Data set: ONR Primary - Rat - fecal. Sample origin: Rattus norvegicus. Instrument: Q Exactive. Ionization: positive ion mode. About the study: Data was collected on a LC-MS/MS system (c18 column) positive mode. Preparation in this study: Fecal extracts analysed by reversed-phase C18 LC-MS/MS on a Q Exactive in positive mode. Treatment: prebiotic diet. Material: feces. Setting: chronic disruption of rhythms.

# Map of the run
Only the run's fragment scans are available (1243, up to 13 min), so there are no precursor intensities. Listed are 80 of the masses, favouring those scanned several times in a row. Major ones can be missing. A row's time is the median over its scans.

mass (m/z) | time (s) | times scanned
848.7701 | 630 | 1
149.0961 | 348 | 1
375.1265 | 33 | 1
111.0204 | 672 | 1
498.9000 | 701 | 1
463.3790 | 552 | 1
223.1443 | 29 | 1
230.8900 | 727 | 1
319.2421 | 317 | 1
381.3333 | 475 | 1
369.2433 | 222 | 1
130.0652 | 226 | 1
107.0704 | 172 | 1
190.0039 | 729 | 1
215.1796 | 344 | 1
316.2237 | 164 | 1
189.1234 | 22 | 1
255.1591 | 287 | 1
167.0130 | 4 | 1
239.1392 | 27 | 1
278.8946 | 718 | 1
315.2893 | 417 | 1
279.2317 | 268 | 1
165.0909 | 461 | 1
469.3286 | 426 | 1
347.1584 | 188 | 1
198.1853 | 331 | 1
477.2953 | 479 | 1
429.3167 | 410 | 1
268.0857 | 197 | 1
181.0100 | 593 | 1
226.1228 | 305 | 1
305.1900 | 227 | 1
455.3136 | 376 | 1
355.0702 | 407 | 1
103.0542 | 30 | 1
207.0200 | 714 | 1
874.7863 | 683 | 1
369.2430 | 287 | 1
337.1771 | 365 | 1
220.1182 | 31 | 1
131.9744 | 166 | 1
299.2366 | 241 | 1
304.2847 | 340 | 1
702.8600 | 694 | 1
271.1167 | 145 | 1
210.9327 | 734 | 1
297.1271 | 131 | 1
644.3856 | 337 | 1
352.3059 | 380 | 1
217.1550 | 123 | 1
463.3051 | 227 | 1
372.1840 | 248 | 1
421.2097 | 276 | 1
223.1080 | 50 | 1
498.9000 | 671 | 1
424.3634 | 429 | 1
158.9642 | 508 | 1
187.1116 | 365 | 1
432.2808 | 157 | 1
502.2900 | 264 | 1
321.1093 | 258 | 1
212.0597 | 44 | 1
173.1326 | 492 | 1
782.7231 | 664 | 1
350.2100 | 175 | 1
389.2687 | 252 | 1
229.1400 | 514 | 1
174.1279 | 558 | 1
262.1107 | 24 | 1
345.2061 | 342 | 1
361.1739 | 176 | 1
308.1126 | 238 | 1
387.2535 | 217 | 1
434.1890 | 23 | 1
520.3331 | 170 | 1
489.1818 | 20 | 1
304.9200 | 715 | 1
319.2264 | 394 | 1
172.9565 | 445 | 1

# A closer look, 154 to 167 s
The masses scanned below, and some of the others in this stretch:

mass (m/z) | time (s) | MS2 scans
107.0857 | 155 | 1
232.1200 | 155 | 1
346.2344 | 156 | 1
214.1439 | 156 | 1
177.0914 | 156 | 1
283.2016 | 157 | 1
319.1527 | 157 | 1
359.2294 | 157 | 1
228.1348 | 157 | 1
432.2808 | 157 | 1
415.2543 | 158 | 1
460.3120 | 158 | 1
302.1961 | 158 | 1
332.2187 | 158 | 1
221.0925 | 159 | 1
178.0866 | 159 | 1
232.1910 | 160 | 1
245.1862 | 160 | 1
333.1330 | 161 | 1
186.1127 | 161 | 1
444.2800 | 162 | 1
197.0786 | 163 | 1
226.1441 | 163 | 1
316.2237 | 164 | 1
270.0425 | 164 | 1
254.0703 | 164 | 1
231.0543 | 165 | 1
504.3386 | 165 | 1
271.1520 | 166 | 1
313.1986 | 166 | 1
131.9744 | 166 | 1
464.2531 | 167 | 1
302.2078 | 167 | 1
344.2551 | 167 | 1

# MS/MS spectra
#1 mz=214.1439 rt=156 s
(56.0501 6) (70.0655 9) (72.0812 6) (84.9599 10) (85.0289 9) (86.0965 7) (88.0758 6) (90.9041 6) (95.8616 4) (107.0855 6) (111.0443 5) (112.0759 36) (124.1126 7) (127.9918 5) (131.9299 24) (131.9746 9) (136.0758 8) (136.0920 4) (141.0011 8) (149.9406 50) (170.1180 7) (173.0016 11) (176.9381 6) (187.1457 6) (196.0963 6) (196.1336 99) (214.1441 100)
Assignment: Composition C11H20NO3+; not identified further. Confidence 0.99.
Annotated peaks:
  m/z 56.0501 C3H6N+
  m/z 70.0655 C4H8N+
  m/z 72.0812 C4H10N+
  m/z 85.0289 C4H5O2+
  m/z 86.0965 C5H12N+
  m/z 88.0758 C4H10NO+
  m/z 107.0855 C8H11+
  m/z 111.0443 C6H7O2+
  m/z 112.0759 C6H10NO+
  m/z 124.1126 C8H14N+
  m/z 136.0758 C8H10NO+
  m/z 170.1180 C9H16NO2+
  m/z 196.1336 C11H18NO2+
  m/z 214.1441 C11H20NO3+ precursor

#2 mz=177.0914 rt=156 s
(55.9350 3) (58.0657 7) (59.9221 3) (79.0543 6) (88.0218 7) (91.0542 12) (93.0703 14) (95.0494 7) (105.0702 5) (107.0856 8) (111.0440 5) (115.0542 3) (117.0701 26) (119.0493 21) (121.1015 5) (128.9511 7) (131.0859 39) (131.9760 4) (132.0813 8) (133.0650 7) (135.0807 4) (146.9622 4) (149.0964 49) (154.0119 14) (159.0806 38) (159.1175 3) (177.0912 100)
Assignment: Composition C11H13O2+; not identified further. Possibly formed in the source. Confidence 1.00.
Annotated peaks:
  m/z 79.0543 C6H7+
  m/z 91.0542 C7H7+
  m/z 93.0703 C7H9+
  m/z 95.0494 C6H7O+
  m/z 105.0702 C8H9+
  m/z 107.0856 C8H11+
  m/z 111.0440 C6H7O2+
  m/z 115.0542 C9H7+
  m/z 117.0701 C9H9+
  m/z 119.0493 C8H7O+
  m/z 121.1015 C9H13+
  m/z 131.0859 C10H11+
  m/z 133.0650 C9H9O+
  m/z 135.0807 C9H11O+
  m/z 149.0964 C10H13O+
  m/z 159.0806 C11H11O+
  m/z 177.0912 C11H13O2+ precursor

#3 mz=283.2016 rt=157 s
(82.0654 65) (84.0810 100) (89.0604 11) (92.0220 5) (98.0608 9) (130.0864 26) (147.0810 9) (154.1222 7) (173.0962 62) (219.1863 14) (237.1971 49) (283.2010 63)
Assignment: Composition C15H27N2O3+; not identified further. Confidence 0.96. Likely class: Carboxylic acids and derivatives.
Annotated peaks:
  m/z 82.0654 C5H8N+
  m/z 84.0810 C5H10N+
  m/z 98.0608 C5H8NO+
  m/z 130.0864 C6H12NO2+
  m/z 147.0810 C10H11O+
  m/z 154.1222 C9H16NO+
  m/z 173.0962 C12H13O+
  m/z 219.1863 C14H23N2+
  m/z 237.1971 C14H25N2O+
  m/z 283.2010 C15H27N2O3+ precursor

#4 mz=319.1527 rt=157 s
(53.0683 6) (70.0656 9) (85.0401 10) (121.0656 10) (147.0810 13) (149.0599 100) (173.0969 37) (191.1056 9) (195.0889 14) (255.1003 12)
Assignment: Small ions: 121.0656 C8H9O+, 85.0401 C3H5N2O+, 70.0656 C4H8N+. Formula: undetermined. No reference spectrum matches.

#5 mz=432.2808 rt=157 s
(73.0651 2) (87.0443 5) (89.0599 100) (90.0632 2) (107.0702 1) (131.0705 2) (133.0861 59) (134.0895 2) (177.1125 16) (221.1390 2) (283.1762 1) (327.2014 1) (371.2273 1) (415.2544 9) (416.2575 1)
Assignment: [M+NH4]+ of C18H38O10, probably Nonaethylene glycol, OCCOCCOCCOCCOCCOCCOCCOCCOCCO. Confidence 0.88.
Candidates for C18H38O10 [M+NH4]+, with the chance of each:
  Nonaethylene glycol, OCCOCCOCCOCCOCCOCCOCCOCCOCCO, p=88%
  not listed, p=12%
Annotated peaks:
  m/z 87.0443 C4H7O2+
  m/z 89.0599 C4H9O2+ (piece *CCOCCO)
  m/z 133.0861 C6H13O3+ (piece *CCOCCOCCO)
  m/z 177.1125 C8H17O4+ (piece *CCOCCOCCOCCO)
  m/z 415.2544 C18H39O10+

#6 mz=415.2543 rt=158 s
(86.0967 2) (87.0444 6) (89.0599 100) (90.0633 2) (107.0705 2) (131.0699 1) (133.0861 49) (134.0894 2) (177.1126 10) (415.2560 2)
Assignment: Elutes with scan 5, and together they fit one molecule, C18H38O10, as [M+NH4]+ there and [M+H]+ here. [M+H]+ of C18H38O10. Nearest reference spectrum Nonaethylene glycol, C(CO)OCCOCCOCCOCCOCCOCCOCCOCCO; the fit is partial, so an isomer is as likely.
Annotated peaks:
  m/z 87.0444 C4H7O2+
  m/z 89.0599 C4H9O2+
  m/z 107.0705 C4H11O3+
  m/z 131.0699 C6H11O3+
  m/z 133.0861 C6H13O3+
  m/z 177.1126 C8H17O4+
  m/z 415.2560 C18H39O10+ precursor

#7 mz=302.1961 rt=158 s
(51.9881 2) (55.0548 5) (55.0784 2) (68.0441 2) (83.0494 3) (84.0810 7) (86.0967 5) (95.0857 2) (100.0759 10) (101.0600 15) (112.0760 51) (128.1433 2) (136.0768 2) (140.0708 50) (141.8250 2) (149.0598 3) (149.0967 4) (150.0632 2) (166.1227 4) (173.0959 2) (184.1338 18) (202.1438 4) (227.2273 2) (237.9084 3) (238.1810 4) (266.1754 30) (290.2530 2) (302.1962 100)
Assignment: Likely formula C15H27NO5 ([M+H]+, ion C15H28NO5+). Confidence 0.92.
Annotated peaks:
  m/z 55.0548 C4H7+
  m/z 83.0494 C5H7O+
  m/z 84.0810 C5H10N+
  m/z 86.0967 C5H12N+
  m/z 95.0857 C7H11+
  m/z 100.0759 C5H10NO+
  m/z 101.0600 C5H9O2+
  m/z 112.0760 C6H10NO+
  m/z 140.0708 C7H10NO2+
  m/z 149.0598 C9H9O2+
  m/z 149.0967 C10H13O+
  m/z 166.1227 C10H16NO+
  m/z 173.0959 C12H13O+
  m/z 184.1338 C10H18NO2+
  m/z 202.1438 C10H20NO3+
  m/z 238.1810 C14H24NO2+
  m/z 266.1754 C15H24NO3+
  m/z 302.1962 C15H28NO5+ precursor

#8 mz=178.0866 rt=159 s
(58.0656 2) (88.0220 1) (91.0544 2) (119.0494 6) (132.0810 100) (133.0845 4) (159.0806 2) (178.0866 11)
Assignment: Likely formula C10H11NO2 ([M+H]+, ion C10H12NO2+). Confidence 0.95.
Candidates for C10H11NO2 [M+H]+, with the chance of each:
  1,2,3,4-Tetrahydroisoquinoline-3-carboxylic acid, O=C(O)C1Cc2ccccc2CN1, p=12%
  O=C(O)C1NCCc2ccccc21, p=3%
  not listed, p=85%
Annotated peaks:
  m/z 119.0494 C8H7O+
  m/z 132.0810 C9H10N+
  m/z 178.0866 C10H12NO2+ precursor

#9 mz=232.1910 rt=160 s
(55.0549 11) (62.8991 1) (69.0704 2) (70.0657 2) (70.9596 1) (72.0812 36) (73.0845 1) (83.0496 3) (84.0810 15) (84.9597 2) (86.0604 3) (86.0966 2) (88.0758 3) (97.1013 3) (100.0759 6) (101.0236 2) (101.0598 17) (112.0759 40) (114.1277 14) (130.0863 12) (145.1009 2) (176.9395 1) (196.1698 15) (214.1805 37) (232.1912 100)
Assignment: Likely formula C12H25NO3 ([M+H]+, ion C12H26NO3+). Confidence 0.99.
Annotated peaks:
  m/z 55.0549 C4H7+
  m/z 69.0704 C5H9+
  m/z 70.0657 C4H8N+
  m/z 72.0812 C4H10N+
  m/z 83.0496 C5H7O+
  m/z 84.0810 C5H10N+
  m/z 86.0604 C4H8NO+
  m/z 86.0966 C5H12N+
  m/z 88.0758 C4H10NO+
  m/z 97.1013 C7H13+
  m/z 100.0759 C5H10NO+
  m/z 101.0598 C5H9O2+
  m/z 112.0759 C6H10NO+
  m/z 114.1277 C7H16N+
  m/z 130.0863 C6H12NO2+
  m/z 196.1698 C12H22NO+
  m/z 214.1805 C12H24NO2+
  m/z 232.1912 C12H26NO3+ precursor

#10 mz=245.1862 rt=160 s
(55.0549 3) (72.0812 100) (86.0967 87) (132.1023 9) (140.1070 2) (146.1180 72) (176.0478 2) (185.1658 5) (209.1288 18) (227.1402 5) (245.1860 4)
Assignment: Likely formula C12H24N2O3 ([M+H]+, ion C12H25N2O3+). Confidence 0.99.
Annotated peaks:
  m/z 72.0812 C4H10N+
  m/z 86.0967 C5H12N+
  m/z 132.1023 C6H14NO2+
  m/z 146.1180 C7H16NO2+
  m/z 185.1658 C10H21N2O+
  m/z 245.1860 C12H25N2O3+ precursor

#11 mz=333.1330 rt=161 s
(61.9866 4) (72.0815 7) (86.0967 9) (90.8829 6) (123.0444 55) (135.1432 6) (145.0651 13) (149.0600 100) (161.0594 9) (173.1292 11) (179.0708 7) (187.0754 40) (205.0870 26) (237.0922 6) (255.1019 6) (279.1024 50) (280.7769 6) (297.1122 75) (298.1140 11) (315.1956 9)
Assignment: Composition C18H21O6+; not identified further. Confidence 1.00.
Annotated peaks:
  m/z 123.0444 C7H7O2+
  m/z 145.0651 C10H9O+
  m/z 149.0600 C9H9O2+
  m/z 161.0594 C10H9O2+
  m/z 179.0708 C10H11O3+
  m/z 187.0754 C12H11O2+
  m/z 205.0870 C12H13O3+
  m/z 237.0922 C16H13O2+
  m/z 255.1019 C16H15O3+
  m/z 279.1024 C18H15O3+
  m/z 297.1122 C18H17O4+

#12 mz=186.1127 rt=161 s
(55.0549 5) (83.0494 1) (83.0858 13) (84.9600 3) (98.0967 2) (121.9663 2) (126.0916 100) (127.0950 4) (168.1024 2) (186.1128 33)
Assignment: Composition C9H16NO3+; not identified further. Confidence 0.99.
Annotated peaks:
  m/z 55.0549 C4H7+
  m/z 83.0858 C6H11+
  m/z 126.0916 C7H12NO+
  m/z 186.1128 C9H16NO3+ precursor

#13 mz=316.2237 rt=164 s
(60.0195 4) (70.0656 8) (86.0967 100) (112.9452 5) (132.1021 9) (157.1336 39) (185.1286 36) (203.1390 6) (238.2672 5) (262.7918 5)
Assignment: Likely formula C15H29N3O4 ([M+H]+, ion C15H30N3O4+). Confidence 0.97.
Candidates for C15H29N3O4 [M+H]+, with the chance of each:
  Ala-Ile-Ile, CCC(C)C(NC(=O)C(NC(=O)C(C)N)C(C)CC)C(=O)O, p=8%
  Ala-Ile-Leu, CCC(C)C(NC(=O)C(C)N)C(=O)NC(CC(C)C)C(=O)O, p=6%
  Ala-Leu-Ile, CCC(C)C(NC(=O)C(CC(C)C)NC(=O)C(C)N)C(=O)O, p=5%
  Ala-Leu-Leu, CC(C)CC(NC(=O)C(CC(C)C)NC(=O)C(C)N)C(=O)O, p=3%
  not listed, p=78%
Annotated peaks:
  m/z 70.0656 C4H8N+
  m/z 86.0967 C5H12N+
  m/z 132.1021 C6H14NO2+
  m/z 157.1336 C8H17N2O+
  m/z 185.1286 C9H17N2O2+
  m/z 203.1390 C9H19N2O3+

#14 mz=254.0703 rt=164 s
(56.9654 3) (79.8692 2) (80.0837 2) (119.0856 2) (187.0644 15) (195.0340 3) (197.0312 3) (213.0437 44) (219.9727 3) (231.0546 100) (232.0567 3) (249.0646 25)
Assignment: Likely metal adduct ion. Confidence 0.73.

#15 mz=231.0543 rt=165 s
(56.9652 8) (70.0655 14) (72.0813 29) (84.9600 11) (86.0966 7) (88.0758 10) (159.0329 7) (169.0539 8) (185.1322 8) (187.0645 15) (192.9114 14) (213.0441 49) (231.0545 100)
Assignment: Likely metal adduct ion. This scan alone may not settle the call. Confidence 0.93.

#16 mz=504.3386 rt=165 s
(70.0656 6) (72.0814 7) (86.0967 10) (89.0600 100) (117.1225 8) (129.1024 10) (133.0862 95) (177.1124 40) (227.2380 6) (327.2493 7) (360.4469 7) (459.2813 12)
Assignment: Tentatively CCOCCOCCOCCOCCOCCOCCOCCOCCOCCOCCO (C22H46O11, [M+NH4]+). Confidence 0.61.
Candidates for C22H46O11 [M+NH4]+, with the chance of each:
  CCOCCOCCOCCOCCOCCOCCOCCOCCOCCOCCO, p=61%
  OCCOCCOCCOCCOCCCCOCCOCCOCCOCCOCCO, p=3%
  not listed, p=36%
Annotated peaks:
  m/z 89.0600 C4H9O2+
  m/z 133.0862 C6H13O3+
  m/z 177.1124 C8H17O4+
  m/z 227.2380 C15H31O+
  m/z 459.2813 C20H43O11+

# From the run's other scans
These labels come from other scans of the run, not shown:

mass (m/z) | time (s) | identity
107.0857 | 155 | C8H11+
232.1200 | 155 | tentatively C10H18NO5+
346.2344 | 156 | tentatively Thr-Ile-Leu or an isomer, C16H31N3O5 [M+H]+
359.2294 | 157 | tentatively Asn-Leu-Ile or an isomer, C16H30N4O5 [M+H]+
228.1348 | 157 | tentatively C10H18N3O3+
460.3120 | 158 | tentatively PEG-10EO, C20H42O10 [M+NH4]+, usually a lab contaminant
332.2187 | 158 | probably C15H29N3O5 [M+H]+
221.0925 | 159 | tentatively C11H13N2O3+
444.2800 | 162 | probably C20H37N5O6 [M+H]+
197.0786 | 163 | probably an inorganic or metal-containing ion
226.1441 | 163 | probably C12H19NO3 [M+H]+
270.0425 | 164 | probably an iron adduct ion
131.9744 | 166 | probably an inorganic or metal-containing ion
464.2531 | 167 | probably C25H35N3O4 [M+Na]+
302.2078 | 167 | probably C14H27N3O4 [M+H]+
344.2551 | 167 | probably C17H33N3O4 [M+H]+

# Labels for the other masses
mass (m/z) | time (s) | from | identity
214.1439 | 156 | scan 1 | C11H20NO3+
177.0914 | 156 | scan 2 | C11H13O2+
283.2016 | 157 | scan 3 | C15H27N2O3+
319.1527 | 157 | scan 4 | unlabelled
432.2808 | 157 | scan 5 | likely Nonaethylene glycol, C18H38O10 [M+NH4]+, usually a lab contaminant
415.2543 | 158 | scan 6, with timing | probably [M+H]+ of the molecule that gives 432.2808 (likely Nonaethylene glycol), usually a lab contaminant
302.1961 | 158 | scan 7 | probably C15H27NO5 [M+H]+
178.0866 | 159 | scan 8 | probably C10H11NO2 [M+H]+
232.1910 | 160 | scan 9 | probably C12H25NO3 [M+H]+
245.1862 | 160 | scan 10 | probably C12H24N2O3 [M+H]+
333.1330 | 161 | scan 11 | C18H21O6+
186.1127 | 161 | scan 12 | C9H16NO3+
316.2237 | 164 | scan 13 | probably C15H29N3O4 [M+H]+
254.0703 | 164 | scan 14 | probably a metal adduct ion
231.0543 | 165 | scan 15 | probably a metal adduct ion
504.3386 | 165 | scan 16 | tentatively CCOCCOCCOCCOCCOCCOCCOCCOCCOCCOCCO, C22H46O11 [M+NH4]+, usually a lab contaminant
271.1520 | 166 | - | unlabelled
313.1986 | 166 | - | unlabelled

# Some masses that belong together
- At 157 s, 2 masses probably come from one molecule, likely Nonaethylene glycol (C18H38O10), usually a lab contaminant: 432.2808 [M+NH4]+ and 415.2543 [M+H]+.